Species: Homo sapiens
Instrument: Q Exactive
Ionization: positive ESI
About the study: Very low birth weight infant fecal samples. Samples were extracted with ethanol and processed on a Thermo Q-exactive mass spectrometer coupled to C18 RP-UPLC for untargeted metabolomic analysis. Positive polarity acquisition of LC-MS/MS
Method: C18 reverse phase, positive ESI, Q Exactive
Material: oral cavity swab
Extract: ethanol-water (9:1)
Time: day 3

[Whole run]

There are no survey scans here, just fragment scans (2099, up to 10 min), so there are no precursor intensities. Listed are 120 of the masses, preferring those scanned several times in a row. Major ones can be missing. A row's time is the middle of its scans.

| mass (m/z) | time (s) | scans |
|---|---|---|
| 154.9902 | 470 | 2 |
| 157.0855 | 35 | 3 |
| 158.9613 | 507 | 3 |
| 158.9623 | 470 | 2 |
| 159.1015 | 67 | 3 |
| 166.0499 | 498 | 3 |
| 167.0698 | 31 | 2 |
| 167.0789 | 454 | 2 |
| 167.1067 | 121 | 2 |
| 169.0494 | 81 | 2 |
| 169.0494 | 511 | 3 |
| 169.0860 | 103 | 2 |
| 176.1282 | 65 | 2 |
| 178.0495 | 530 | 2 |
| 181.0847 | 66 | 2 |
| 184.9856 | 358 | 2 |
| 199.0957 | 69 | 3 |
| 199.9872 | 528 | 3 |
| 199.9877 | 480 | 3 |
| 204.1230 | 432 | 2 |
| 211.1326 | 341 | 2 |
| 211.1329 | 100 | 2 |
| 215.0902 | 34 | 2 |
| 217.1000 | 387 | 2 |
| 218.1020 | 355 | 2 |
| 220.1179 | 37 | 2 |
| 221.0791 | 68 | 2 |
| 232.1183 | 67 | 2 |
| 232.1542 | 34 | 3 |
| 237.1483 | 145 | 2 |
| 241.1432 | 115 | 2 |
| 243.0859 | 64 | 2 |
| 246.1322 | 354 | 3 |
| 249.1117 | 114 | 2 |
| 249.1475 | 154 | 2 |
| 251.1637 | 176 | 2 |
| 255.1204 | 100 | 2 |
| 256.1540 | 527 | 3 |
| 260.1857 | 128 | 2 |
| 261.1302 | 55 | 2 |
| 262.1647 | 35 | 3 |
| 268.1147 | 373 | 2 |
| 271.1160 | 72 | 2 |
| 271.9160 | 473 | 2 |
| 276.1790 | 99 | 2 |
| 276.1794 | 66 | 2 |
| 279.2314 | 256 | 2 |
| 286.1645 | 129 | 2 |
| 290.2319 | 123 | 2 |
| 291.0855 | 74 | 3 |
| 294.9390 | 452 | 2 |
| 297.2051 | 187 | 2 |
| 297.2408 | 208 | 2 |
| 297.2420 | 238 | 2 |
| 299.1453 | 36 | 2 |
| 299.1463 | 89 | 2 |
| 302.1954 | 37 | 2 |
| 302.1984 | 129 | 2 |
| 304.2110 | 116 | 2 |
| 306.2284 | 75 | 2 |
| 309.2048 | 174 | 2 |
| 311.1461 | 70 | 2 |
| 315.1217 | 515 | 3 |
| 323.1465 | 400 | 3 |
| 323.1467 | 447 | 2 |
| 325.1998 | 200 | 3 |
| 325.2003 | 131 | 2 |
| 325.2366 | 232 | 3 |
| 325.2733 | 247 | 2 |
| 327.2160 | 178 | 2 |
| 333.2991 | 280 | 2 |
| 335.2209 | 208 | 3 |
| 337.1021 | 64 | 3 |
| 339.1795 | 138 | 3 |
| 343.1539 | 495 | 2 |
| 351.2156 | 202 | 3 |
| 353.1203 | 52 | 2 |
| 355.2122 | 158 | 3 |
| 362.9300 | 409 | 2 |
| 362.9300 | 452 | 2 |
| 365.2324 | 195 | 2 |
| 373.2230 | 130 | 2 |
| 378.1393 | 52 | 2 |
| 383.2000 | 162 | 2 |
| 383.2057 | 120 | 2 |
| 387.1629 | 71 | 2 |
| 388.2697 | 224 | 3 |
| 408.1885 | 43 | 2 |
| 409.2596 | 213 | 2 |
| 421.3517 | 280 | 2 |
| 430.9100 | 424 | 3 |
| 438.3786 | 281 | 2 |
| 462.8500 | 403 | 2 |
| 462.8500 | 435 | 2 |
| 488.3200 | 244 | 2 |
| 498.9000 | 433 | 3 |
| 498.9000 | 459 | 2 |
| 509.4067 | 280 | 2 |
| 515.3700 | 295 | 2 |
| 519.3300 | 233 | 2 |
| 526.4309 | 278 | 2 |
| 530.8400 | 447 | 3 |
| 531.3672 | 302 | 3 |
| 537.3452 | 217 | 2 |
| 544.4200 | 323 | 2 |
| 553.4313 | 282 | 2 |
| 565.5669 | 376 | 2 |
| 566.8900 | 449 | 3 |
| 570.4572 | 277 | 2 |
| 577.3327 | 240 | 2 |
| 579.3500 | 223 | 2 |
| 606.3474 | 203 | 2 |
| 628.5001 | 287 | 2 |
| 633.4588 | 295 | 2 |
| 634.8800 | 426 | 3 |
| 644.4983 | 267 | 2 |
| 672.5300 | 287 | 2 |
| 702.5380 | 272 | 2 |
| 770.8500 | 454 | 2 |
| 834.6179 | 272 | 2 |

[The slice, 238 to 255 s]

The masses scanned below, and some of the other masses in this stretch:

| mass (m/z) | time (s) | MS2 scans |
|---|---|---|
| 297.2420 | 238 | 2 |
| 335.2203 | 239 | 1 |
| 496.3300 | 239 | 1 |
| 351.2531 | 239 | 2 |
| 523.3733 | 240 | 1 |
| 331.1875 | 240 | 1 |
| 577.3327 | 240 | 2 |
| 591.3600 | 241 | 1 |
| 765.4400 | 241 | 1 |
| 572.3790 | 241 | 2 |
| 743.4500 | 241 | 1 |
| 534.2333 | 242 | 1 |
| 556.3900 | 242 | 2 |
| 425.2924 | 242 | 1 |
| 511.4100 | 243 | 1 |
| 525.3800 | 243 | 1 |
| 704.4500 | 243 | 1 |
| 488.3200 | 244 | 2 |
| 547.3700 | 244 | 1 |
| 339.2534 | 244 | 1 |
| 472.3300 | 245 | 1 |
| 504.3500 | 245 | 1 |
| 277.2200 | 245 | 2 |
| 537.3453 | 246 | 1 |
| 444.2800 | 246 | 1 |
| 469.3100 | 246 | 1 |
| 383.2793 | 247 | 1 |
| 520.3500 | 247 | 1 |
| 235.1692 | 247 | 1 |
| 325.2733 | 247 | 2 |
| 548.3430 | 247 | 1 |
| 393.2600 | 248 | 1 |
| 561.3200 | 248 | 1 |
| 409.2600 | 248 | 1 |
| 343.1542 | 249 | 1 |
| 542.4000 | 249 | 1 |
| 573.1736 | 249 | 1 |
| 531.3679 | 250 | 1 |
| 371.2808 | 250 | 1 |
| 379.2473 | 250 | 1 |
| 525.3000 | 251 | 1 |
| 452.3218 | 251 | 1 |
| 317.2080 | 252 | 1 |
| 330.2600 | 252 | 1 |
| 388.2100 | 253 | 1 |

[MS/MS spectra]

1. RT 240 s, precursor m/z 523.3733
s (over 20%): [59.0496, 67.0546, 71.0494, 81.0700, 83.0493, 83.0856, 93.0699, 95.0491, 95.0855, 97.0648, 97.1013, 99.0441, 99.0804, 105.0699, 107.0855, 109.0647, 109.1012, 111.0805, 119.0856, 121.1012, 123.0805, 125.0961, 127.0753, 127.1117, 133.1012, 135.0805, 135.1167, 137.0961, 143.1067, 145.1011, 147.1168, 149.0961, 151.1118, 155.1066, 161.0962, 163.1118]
By mass alone: 147.1168 C11H15+, 145.1011 C11H13+, 135.1167 C10H15+, 119.0856 C9H11+, 109.1012 C8H13+, 107.0855 C8H11+, 105.0699 C8H9+, 97.1013 C7H13+, 95.0855 C7H11+, 93.0699 C7H9+, 83.0856 C6H11+, 81.0700 C6H9+, 67.0546 C5H7+, 59.0496 C3H7O+. Tentative formulas, best first: C29H51N2O6+, score 0.20.

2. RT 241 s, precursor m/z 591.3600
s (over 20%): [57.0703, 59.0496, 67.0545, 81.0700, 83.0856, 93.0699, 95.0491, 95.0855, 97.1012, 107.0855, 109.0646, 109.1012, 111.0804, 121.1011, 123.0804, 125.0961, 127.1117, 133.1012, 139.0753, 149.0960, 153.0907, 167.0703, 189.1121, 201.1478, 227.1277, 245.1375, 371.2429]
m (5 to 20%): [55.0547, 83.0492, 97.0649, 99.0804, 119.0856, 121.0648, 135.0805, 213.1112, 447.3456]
By mass alone: 119.0856 C9H11+, 109.1012 C8H13+, 107.0855 C8H11+, 97.1012 C7H13+, 95.0855 C7H11+, 93.0699 C7H9+, 83.0856 C6H11+, 81.0700 C6H9+, 67.0545 C5H7+, 59.0496 C3H7O+, 57.0703 C4H9+, 55.0547 C4H7+.

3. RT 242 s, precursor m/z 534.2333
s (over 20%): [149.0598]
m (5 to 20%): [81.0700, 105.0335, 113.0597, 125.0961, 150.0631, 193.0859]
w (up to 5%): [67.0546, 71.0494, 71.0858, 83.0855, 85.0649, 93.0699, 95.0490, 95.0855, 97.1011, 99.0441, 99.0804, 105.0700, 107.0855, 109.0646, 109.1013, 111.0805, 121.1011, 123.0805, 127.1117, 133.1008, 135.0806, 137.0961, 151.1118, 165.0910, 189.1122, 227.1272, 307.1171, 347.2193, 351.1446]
Likely formula C27H32O10 ([M+NH4]+, ion C27H36NO10+). Class: Benzene and substituted derivatives.
Structure candidates for C27H32O10 [M+NH4]+, most likely first:
O=C(CCCC(=O)OCCOCCOC(=O)c1ccccc1)OCCOCCOC(=O)c1ccccc1 (in silico) (17%)
CC(CC(=O)OCCOCCOC(=O)c1ccccc1)C(=O)OCCOCCOC(=O)c1ccccc1 (in silico) (3%)
other (80%)
Peaks:
81.0700 C6H9+
93.0699 C7H9+
95.0855 C7H11+
105.0335 C7H5O+
107.0855 C8H11+
109.1013 C8H13+
113.0597 C6H9O2+
149.0598 C9H9O2+
193.0859 C11H13O3+

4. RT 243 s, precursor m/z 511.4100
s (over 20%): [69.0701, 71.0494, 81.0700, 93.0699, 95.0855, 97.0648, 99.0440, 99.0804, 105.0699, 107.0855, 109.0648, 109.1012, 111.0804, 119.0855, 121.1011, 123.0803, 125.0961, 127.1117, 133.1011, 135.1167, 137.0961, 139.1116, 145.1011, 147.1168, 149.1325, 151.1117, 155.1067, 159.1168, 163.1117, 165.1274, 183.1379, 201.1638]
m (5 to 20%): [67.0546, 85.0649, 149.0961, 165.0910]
By mass alone: 159.1168 C12H15+, 149.1325 C11H17+, 147.1168 C11H15+, 145.1011 C11H13+, 135.1167 C10H15+, 119.0855 C9H11+, 109.1012 C8H13+, 107.0855 C8H11+, 105.0699 C8H9+, 95.0855 C7H11+, 93.0699 C7H9+, 81.0700 C6H9+, 69.0701 C5H9+, 67.0546 C5H7+. Tentative formulas, best first: C29H55N2O5+, score 0.30; C34H55O3+, score 0.08.

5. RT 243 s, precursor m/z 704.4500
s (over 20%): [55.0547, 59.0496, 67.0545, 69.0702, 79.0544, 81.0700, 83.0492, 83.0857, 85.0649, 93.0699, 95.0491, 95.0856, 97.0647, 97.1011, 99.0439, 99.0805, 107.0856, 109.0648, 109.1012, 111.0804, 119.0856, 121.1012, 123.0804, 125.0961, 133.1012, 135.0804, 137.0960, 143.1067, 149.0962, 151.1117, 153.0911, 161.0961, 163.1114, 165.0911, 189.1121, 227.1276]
By mass alone: 119.0856 C9H11+, 109.1012 C8H13+, 107.0856 C8H11+, 97.1011 C7H13+, 95.0856 C7H11+, 93.0699 C7H9+, 83.0857 C6H11+, 81.0700 C6H9+, 79.0544 C6H7+, 69.0702 C5H9+, 67.0545 C5H7+, 59.0496 C3H7O+, 55.0547 C4H7+. Tentative formulas, best first: C36H67NO10P+, score 0.19.

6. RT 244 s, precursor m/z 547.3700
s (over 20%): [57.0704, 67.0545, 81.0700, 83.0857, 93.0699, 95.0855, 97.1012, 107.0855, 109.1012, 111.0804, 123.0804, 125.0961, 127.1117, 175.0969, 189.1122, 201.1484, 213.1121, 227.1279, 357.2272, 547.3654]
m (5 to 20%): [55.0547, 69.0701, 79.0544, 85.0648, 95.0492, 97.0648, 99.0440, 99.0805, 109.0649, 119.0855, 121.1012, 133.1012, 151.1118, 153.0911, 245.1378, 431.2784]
By mass alone: 119.0855 C9H11+, 109.1012 C8H13+, 107.0855 C8H11+, 97.1012 C7H13+, 95.0855 C7H11+, 93.0699 C7H9+, 83.0857 C6H11+, 81.0700 C6H9+, 79.0544 C6H7+, 69.0701 C5H9+, 67.0545 C5H7+, 57.0704 C4H9+, 55.0547 C4H7+.

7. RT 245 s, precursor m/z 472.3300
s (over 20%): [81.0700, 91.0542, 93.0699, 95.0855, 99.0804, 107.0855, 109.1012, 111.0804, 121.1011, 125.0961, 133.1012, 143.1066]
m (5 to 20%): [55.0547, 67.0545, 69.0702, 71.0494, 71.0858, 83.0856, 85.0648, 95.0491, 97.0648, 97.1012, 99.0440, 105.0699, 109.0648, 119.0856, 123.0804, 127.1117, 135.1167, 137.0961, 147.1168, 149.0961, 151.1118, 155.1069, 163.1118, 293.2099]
Ion formula probably C25H46NO7+. The call may need more than this one scan.
Peaks:
55.0547 C4H7+
67.0545 C5H7+
69.0702 C5H9+
71.0494 C4H7O+
71.0858 C5H11+
81.0700 C6H9+
83.0856 C6H11+
85.0648 C5H9O+
91.0542 C7H7+
93.0699 C7H9+
95.0491 C6H7O+
95.0855 C7H11+
97.0648 C6H9O+
97.1012 C7H13+
99.0440 C5H7O2+
99.0804 C6H11O+
105.0699 C8H9+
107.0855 C8H11+
109.0648 C7H9O+
109.1012 C8H13+
111.0804 C7H11O+
119.0856 C9H11+
127.1117 C8H15O+
135.1167 C10H15+
143.1066 C8H15O2+
147.1168 C11H15+
151.1118 C10H15O+
155.1069 C9H15O2+
163.1118 C11H15O+
293.2099 C18H29O3+ loss of C7H17NO4

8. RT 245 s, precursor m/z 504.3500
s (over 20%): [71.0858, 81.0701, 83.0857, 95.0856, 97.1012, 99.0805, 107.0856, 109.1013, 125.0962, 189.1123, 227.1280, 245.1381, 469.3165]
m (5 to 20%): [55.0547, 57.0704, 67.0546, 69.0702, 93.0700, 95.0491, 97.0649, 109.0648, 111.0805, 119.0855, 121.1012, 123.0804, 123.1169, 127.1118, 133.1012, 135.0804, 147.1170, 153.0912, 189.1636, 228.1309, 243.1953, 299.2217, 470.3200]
Ion formula probably C26H50NO8+.
Peaks:
55.0547 C4H7+
57.0704 C4H9+
67.0546 C5H7+
69.0702 C5H9+
71.0858 C5H11+
81.0701 C6H9+
83.0857 C6H11+
93.0700 C7H9+
95.0491 C6H7O+
95.0856 C7H11+
97.0649 C6H9O+
97.1012 C7H13+
99.0805 C6H11O+
107.0856 C8H11+
109.0648 C7H9O+
109.1013 C8H13+
111.0805 C7H11O+
119.0855 C9H11+
123.1169 C9H15+
127.1118 C8H15O+
147.1170 C11H15+
189.1123 C9H17O4+
189.1636 C14H21+
227.1280 C12H19O4+
243.1953 C14H27O3+
245.1381 C12H21O5+
299.2217 C17H31O4+
469.3165 C26H45O7+ loss of H2O + NH3

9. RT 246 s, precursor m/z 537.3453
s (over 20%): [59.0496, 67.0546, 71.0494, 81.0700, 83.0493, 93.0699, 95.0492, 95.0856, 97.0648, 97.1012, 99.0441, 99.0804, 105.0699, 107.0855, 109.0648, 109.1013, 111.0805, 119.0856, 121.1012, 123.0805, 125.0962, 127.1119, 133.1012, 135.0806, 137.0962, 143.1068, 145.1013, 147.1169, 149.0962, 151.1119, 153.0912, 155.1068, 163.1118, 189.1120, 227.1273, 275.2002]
Ion formula probably C30H49O8+. This scan alone may not settle the call.
Peaks:
59.0496 C3H7O+
67.0546 C5H7+
71.0494 C4H7O+
81.0700 C6H9+
83.0493 C5H7O+
93.0699 C7H9+
95.0492 C6H7O+
95.0856 C7H11+
97.0648 C6H9O+
97.1012 C7H13+
99.0441 C5H7O2+
99.0804 C6H11O+
105.0699 C8H9+
107.0855 C8H11+
109.0648 C7H9O+
109.1013 C8H13+
111.0805 C7H11O+
119.0856 C9H11+
127.1119 C8H15O+
143.1068 C8H15O2+
145.1013 C11H13+
147.1169 C11H15+
151.1119 C10H15O+
155.1068 C9H15O2+
163.1118 C11H15O+
189.1120 C9H17O4+
227.1273 C12H19O4+
275.2002 C18H27O2+

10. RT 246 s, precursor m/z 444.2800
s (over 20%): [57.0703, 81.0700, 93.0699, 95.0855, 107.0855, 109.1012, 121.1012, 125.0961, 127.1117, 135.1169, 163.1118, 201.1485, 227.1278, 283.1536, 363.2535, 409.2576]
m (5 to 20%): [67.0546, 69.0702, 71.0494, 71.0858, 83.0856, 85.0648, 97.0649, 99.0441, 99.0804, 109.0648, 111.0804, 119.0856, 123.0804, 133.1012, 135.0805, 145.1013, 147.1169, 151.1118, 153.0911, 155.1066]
Ion formula probably C19H42NO10+. The call may need more than this one scan.
Structure candidates for C19H38O10 [M+NH4]+, most likely first:
CCOC(=O)CCOCCOCCOCCOCCOCCOCCOCCO (23%)
OCCOCCOCCOCCOCCOCCOCCOCCOCC1CO1 (3%)
other (74%)
Peaks:
57.0703 C4H9+
67.0546 C5H7+
69.0702 C5H9+
71.0494 C4H7O+
71.0858 C5H11+
81.0700 C6H9+
83.0856 C6H11+
85.0648 C5H9O+
93.0699 C7H9+
95.0855 C7H11+
97.0649 C6H9O+
99.0441 C5H7O2+
99.0804 C6H11O+
107.0855 C8H11+
109.0648 C7H9O+
109.1012 C8H13+
111.0804 C7H11O+
119.0856 C9H11+
127.1117 C8H15O+
135.1169 C10H15+
145.1013 C11H13+
147.1169 C11H15+
151.1118 C10H15O+
155.1066 C9H15O2+
163.1118 C11H15O+
201.1485 C11H21O3+
227.1278 C12H19O4+

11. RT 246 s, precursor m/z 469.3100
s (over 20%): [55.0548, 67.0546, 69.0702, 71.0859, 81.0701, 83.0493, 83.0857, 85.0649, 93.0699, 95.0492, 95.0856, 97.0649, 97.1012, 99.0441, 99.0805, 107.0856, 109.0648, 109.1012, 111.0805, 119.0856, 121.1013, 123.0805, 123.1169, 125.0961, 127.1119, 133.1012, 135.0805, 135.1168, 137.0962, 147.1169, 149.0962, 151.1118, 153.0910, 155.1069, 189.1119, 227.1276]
By mass alone: 147.1169 C11H15+, 135.1168 C10H15+, 123.1169 C9H15+, 119.0856 C9H11+, 109.1012 C8H13+, 107.0856 C8H11+, 97.1012 C7H13+, 95.0856 C7H11+, 93.0699 C7H9+, 83.0857 C6H11+, 81.0701 C6H9+, 71.0859 C5H11+, 69.0702 C5H9+, 67.0546 C5H7+, 55.0548 C4H7+. Tentative formulas, best first: C33H41O2+, score 0.40.

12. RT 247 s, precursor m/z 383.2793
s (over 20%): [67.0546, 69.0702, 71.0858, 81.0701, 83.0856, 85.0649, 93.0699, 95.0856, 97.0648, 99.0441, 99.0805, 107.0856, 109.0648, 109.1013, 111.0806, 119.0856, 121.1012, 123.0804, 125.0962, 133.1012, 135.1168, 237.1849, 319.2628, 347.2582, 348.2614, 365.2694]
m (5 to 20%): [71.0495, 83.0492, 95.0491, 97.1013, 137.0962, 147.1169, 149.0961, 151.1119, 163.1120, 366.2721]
Ion formula probably C22H39O5+.
Peaks:
67.0546 C5H7+
69.0702 C5H9+
71.0495 C4H7O+
71.0858 C5H11+
81.0701 C6H9+
83.0492 C5H7O+
83.0856 C6H11+
85.0649 C5H9O+
93.0699 C7H9+
95.0491 C6H7O+
95.0856 C7H11+
97.0648 C6H9O+
97.1013 C7H13+
99.0441 C5H7O2+
99.0805 C6H11O+
107.0856 C8H11+
109.0648 C7H9O+
109.1013 C8H13+
111.0806 C7H11O+
119.0856 C9H11+
135.1168 C10H15+
147.1169 C11H15+
151.1119 C10H15O+
163.1120 C11H15O+
237.1849 C15H25O2+ loss of C7H14O3
319.2628 C21H35O2+ loss of CH2O2 + H2O
347.2582 C22H35O3+ loss of 2 H2O
365.2694 C22H37O4+ loss of H2O

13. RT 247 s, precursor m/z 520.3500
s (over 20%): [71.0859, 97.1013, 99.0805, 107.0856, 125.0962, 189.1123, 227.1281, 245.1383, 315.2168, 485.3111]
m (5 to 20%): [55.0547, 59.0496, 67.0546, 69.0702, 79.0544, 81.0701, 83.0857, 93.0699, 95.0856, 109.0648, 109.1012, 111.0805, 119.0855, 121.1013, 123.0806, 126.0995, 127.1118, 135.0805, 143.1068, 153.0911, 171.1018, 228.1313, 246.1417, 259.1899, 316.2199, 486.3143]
Likely formula C26H46O9 ([M+NH4]+, ion C26H50NO9+).
Peaks:
55.0547 C4H7+
59.0496 C3H7O+
67.0546 C5H7+
69.0702 C5H9+
71.0859 C5H11+
79.0544 C6H7+
81.0701 C6H9+
83.0857 C6H11+
93.0699 C7H9+
95.0856 C7H11+
97.1013 C7H13+
99.0805 C6H11O+
107.0856 C8H11+
109.0648 C7H9O+
109.1012 C8H13+
111.0805 C7H11O+
119.0855 C9H11+
127.1118 C8H15O+
143.1068 C8H15O2+
171.1018 C9H15O3+
189.1123 C9H17O4+
227.1281 C12H19O4+
245.1383 C12H21O5+
259.1899 C14H27O4+
315.2168 C17H31O5+
485.3111 C26H45O8+ loss of H2O + NH3

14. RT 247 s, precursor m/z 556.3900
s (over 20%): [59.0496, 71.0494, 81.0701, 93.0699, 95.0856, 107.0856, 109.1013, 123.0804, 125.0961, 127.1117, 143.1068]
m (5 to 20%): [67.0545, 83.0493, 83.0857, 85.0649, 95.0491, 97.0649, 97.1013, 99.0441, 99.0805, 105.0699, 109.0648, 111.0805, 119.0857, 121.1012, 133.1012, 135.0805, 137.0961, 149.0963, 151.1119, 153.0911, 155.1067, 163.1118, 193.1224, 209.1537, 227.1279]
By mass alone: 119.0857 C9H11+, 109.1013 C8H13+, 107.0856 C8H11+, 105.0699 C8H9+, 97.1013 C7H13+, 95.0856 C7H11+, 93.0699 C7H9+, 83.0857 C6H11+, 81.0701 C6H9+, 67.0545 C5H7+, 59.0496 C3H7O+.

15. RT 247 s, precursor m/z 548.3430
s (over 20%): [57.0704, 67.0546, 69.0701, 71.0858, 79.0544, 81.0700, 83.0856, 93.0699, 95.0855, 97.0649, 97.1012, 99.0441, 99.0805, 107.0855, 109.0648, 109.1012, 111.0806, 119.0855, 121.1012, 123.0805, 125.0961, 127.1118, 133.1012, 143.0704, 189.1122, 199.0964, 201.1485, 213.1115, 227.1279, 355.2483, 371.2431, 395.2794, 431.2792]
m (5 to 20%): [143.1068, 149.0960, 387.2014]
Ion formula probably C27H50NO10+.
Peaks:
57.0704 C4H9+
67.0546 C5H7+
69.0701 C5H9+
71.0858 C5H11+
79.0544 C6H7+
81.0700 C6H9+
83.0856 C6H11+
93.0699 C7H9+
95.0855 C7H11+
97.0649 C6H9O+
97.1012 C7H13+
99.0441 C5H7O2+
99.0805 C6H11O+
107.0855 C8H11+
109.0648 C7H9O+
109.1012 C8H13+
111.0806 C7H11O+
119.0855 C9H11+
127.1118 C8H15O+
143.0704 C7H11O3+
143.1068 C8H15O2+
189.1122 C9H17O4+
199.0964 C10H15O4+
201.1485 C11H21O3+
213.1115 C11H17O4+
227.1279 C12H19O4+
355.2483 C20H35O5+ loss of C7H15NO5
371.2431 C20H35O6+ loss of C7H15NO4
387.2014 C19H31O8+ loss of C8H19NO2
395.2794 C23H39O5+ loss of C4H11NO5
431.2792 C26H39O5+

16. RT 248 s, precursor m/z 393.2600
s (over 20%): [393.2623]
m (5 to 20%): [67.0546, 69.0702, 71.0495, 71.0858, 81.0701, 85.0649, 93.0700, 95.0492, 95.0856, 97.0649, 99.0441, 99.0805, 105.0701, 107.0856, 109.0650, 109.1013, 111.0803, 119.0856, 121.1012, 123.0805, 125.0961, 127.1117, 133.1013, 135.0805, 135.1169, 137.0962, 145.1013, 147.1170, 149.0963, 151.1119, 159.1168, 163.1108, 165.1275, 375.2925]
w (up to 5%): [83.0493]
Likely formula C21H38O5 ([M+Na]+, ion C21H38NaO5+).
Peaks:
67.0546 C5H7+
69.0702 C5H9+
71.0495 C4H7O+
71.0858 C5H11+
81.0701 C6H9+
83.0493 C5H7O+
85.0649 C5H9O+
93.0700 C7H9+
95.0492 C6H7O+
95.0856 C7H11+
97.0649 C6H9O+
99.0441 C5H7O2+
99.0805 C6H11O+
105.0701 C8H9+
107.0856 C8H11+
109.0650 C7H9O+
109.1013 C8H13+
111.0803 C7H11O+
119.0856 C9H11+
127.1117 C8H15O+
135.1169 C10H15+
145.1013 C11H13+
147.1170 C11H15+
151.1119 C10H15O+
159.1168 C12H15+
163.1108 C11H15O+
165.1275 C11H17O+
393.2623 precursor

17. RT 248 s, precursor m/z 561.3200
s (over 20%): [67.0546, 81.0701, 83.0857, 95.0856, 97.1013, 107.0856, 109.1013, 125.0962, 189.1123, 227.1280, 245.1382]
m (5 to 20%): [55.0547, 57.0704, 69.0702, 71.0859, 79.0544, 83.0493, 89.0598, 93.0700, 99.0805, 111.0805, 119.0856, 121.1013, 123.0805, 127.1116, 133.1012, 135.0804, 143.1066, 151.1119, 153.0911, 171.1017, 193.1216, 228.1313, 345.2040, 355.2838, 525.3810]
By mass alone: 119.0856 C9H11+, 109.1013 C8H13+, 107.0856 C8H11+, 97.1013 C7H13+, 95.0856 C7H11+, 93.0700 C7H9+, 89.0598 C4H9O2+, 83.0857 C6H11+, 81.0701 C6H9+, 79.0544 C6H7+, 71.0859 C5H11+, 69.0702 C5H9+, 67.0546 C5H7+, 57.0704 C4H9+, 55.0547 C4H7+. Tentative formulas, best first: C35H45O6+, score 0.12.

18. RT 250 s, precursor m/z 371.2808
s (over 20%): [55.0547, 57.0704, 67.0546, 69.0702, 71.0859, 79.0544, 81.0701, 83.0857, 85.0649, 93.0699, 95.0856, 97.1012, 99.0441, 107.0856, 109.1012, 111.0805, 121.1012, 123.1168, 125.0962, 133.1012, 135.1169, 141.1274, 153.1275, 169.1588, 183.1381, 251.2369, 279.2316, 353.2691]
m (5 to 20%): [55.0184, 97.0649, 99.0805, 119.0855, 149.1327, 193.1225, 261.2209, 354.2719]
Comes out with scan 16, and the two masses fit one molecule, C21H38O5, as [M+Na]+ there and [M+H]+ here. A weak lead: MG 18:2;O, C21H38O5, [M+H]+.
Peaks:
55.0184 C3H3O+
55.0547 C4H7+
57.0704 C4H9+
67.0546 C5H7+
69.0702 C5H9+
71.0859 C5H11+
79.0544 C6H7+
81.0701 C6H9+
83.0857 C6H11+
85.0649 C5H9O+
93.0699 C7H9+
95.0856 C7H11+
97.0649 C6H9O+
97.1012 C7H13+
99.0441 C5H7O2+
99.0805 C6H11O+
107.0856 C8H11+
109.1012 C8H13+
111.0805 C7H11O+
119.0855 C9H11+
123.1168 C9H15+
135.1169 C10H15+
141.1274 C9H17O+
149.1327 C11H17+
153.1275 C10H17O+
169.1588 C11H21O+
183.1381 C11H19O2+ loss of C10H20O3
193.1225 C12H17O2+
251.2369 C17H31O+ loss of C4H8O4
261.2209 C18H29O+
279.2316 C18H31O2+ loss of C3H8O3
353.2691 C21H37O4+ loss of H2O

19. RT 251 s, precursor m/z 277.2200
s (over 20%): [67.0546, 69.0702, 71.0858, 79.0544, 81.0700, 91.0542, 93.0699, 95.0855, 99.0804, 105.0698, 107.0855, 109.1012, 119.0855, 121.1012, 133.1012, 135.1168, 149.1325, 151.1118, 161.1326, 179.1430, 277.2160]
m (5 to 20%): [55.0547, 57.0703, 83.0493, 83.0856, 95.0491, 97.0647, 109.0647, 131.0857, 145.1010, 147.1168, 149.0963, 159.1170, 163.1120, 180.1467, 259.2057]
By mass alone: 71.0858 C5H11+, 69.0702 C5H9+, 67.0546 C5H7+, 57.0703 C4H9+, 55.0547 C4H7+.

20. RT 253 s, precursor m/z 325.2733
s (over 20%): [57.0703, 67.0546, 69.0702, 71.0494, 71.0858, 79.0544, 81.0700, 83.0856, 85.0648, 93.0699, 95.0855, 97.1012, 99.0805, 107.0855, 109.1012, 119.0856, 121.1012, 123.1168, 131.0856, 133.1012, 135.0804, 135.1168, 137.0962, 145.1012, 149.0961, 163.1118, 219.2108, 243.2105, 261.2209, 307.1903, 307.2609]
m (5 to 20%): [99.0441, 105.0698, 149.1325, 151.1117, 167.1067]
Likely formula C20H36O3 ([M+H]+, ion C20H37O3+).
Peaks:
57.0703 C4H9+
67.0546 C5H7+
69.0702 C5H9+
71.0494 C4H7O+
71.0858 C5H11+
79.0544 C6H7+
81.0700 C6H9+
83.0856 C6H11+
85.0648 C5H9O+
93.0699 C7H9+
95.0855 C7H11+
97.1012 C7H13+
99.0441 C5H7O2+
99.0805 C6H11O+
105.0698 C8H9+
107.0855 C8H11+
109.1012 C8H13+
119.0856 C9H11+
123.1168 C9H15+
131.0856 C10H11+
135.1168 C10H15+ loss of C10H22O3
145.1012 C11H13+
149.1325 C11H17+ loss of C9H20O3
151.1117 C10H15O+ loss of C10H22O2
163.1118 C11H15O+
167.1067 C10H15O2+ loss of C10H22O
219.2108 C16H27+ loss of C4H10O3
243.2105 C18H27+
261.2209 C18H29O+
307.2609 C20H35O2+ loss of H2O

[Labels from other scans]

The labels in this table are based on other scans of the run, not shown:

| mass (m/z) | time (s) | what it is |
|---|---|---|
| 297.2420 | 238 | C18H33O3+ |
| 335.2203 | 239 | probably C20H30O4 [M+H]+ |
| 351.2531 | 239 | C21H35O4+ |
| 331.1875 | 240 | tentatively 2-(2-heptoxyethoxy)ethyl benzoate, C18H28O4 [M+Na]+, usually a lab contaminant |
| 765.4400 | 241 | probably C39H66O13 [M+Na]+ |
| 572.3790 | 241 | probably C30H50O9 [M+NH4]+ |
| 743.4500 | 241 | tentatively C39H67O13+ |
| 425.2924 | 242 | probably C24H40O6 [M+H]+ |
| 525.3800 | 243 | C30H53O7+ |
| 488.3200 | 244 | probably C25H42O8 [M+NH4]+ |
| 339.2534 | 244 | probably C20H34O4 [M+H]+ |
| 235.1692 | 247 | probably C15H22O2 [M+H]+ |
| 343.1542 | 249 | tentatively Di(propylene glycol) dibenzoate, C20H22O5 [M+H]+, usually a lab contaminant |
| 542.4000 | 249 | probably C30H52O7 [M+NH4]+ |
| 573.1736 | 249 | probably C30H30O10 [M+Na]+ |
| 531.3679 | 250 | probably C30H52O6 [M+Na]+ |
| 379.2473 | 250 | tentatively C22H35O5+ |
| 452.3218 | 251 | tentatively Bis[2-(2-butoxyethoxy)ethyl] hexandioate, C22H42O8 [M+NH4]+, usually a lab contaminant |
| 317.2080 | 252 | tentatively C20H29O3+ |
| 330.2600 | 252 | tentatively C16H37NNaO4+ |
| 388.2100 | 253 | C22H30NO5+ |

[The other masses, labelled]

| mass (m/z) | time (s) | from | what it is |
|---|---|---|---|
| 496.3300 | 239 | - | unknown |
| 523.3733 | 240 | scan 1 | unknown |
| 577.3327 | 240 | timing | probably [M+Na]+ of the molecule that gives 572.3790 (C30H50O9) |
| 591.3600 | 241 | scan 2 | unknown |
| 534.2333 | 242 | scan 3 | probably C27H32O10 [M+NH4]+ |
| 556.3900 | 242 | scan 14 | unknown |
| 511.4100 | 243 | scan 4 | unknown |
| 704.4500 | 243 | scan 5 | unknown |
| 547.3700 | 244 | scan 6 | unknown |
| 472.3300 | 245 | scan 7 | tentatively C25H46NO7+ |
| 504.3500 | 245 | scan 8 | tentatively C26H50NO8+ |
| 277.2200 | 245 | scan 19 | unknown |
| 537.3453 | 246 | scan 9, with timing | probably [M+H-H2O]+ of the molecule that gives 572.3790 (C30H50O9) |
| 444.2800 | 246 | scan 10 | tentatively C19H42NO10+ |
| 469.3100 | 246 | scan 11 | unknown |
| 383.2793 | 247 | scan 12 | tentatively C22H39O5+ |
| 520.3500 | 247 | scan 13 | probably C26H46O9 [M+NH4]+ |
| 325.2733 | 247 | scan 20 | probably C20H36O3 [M+H]+ |
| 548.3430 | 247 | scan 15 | tentatively C27H50NO10+ |
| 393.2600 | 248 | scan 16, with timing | probably [M+Na]+ of the molecule that gives 371.2808 (tentatively MG 18:2;O) |
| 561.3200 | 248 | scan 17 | unknown |
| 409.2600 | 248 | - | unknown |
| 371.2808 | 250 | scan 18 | tentatively MG 18:2;O, C21H38O5 [M+H]+ |
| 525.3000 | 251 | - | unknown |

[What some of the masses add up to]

- At 241 s, 3 masses probably come from one molecule, C30H50O9: 572.3790 [M+NH4]+, 577.3327 [M+Na]+ and 537.3453 [M+H-H2O]+.
- At 250 s, 2 masses probably come from one molecule, tentatively MG 18:2;O (C21H38O5): 371.2808 [M+H]+ and 393.2600 [M+Na]+.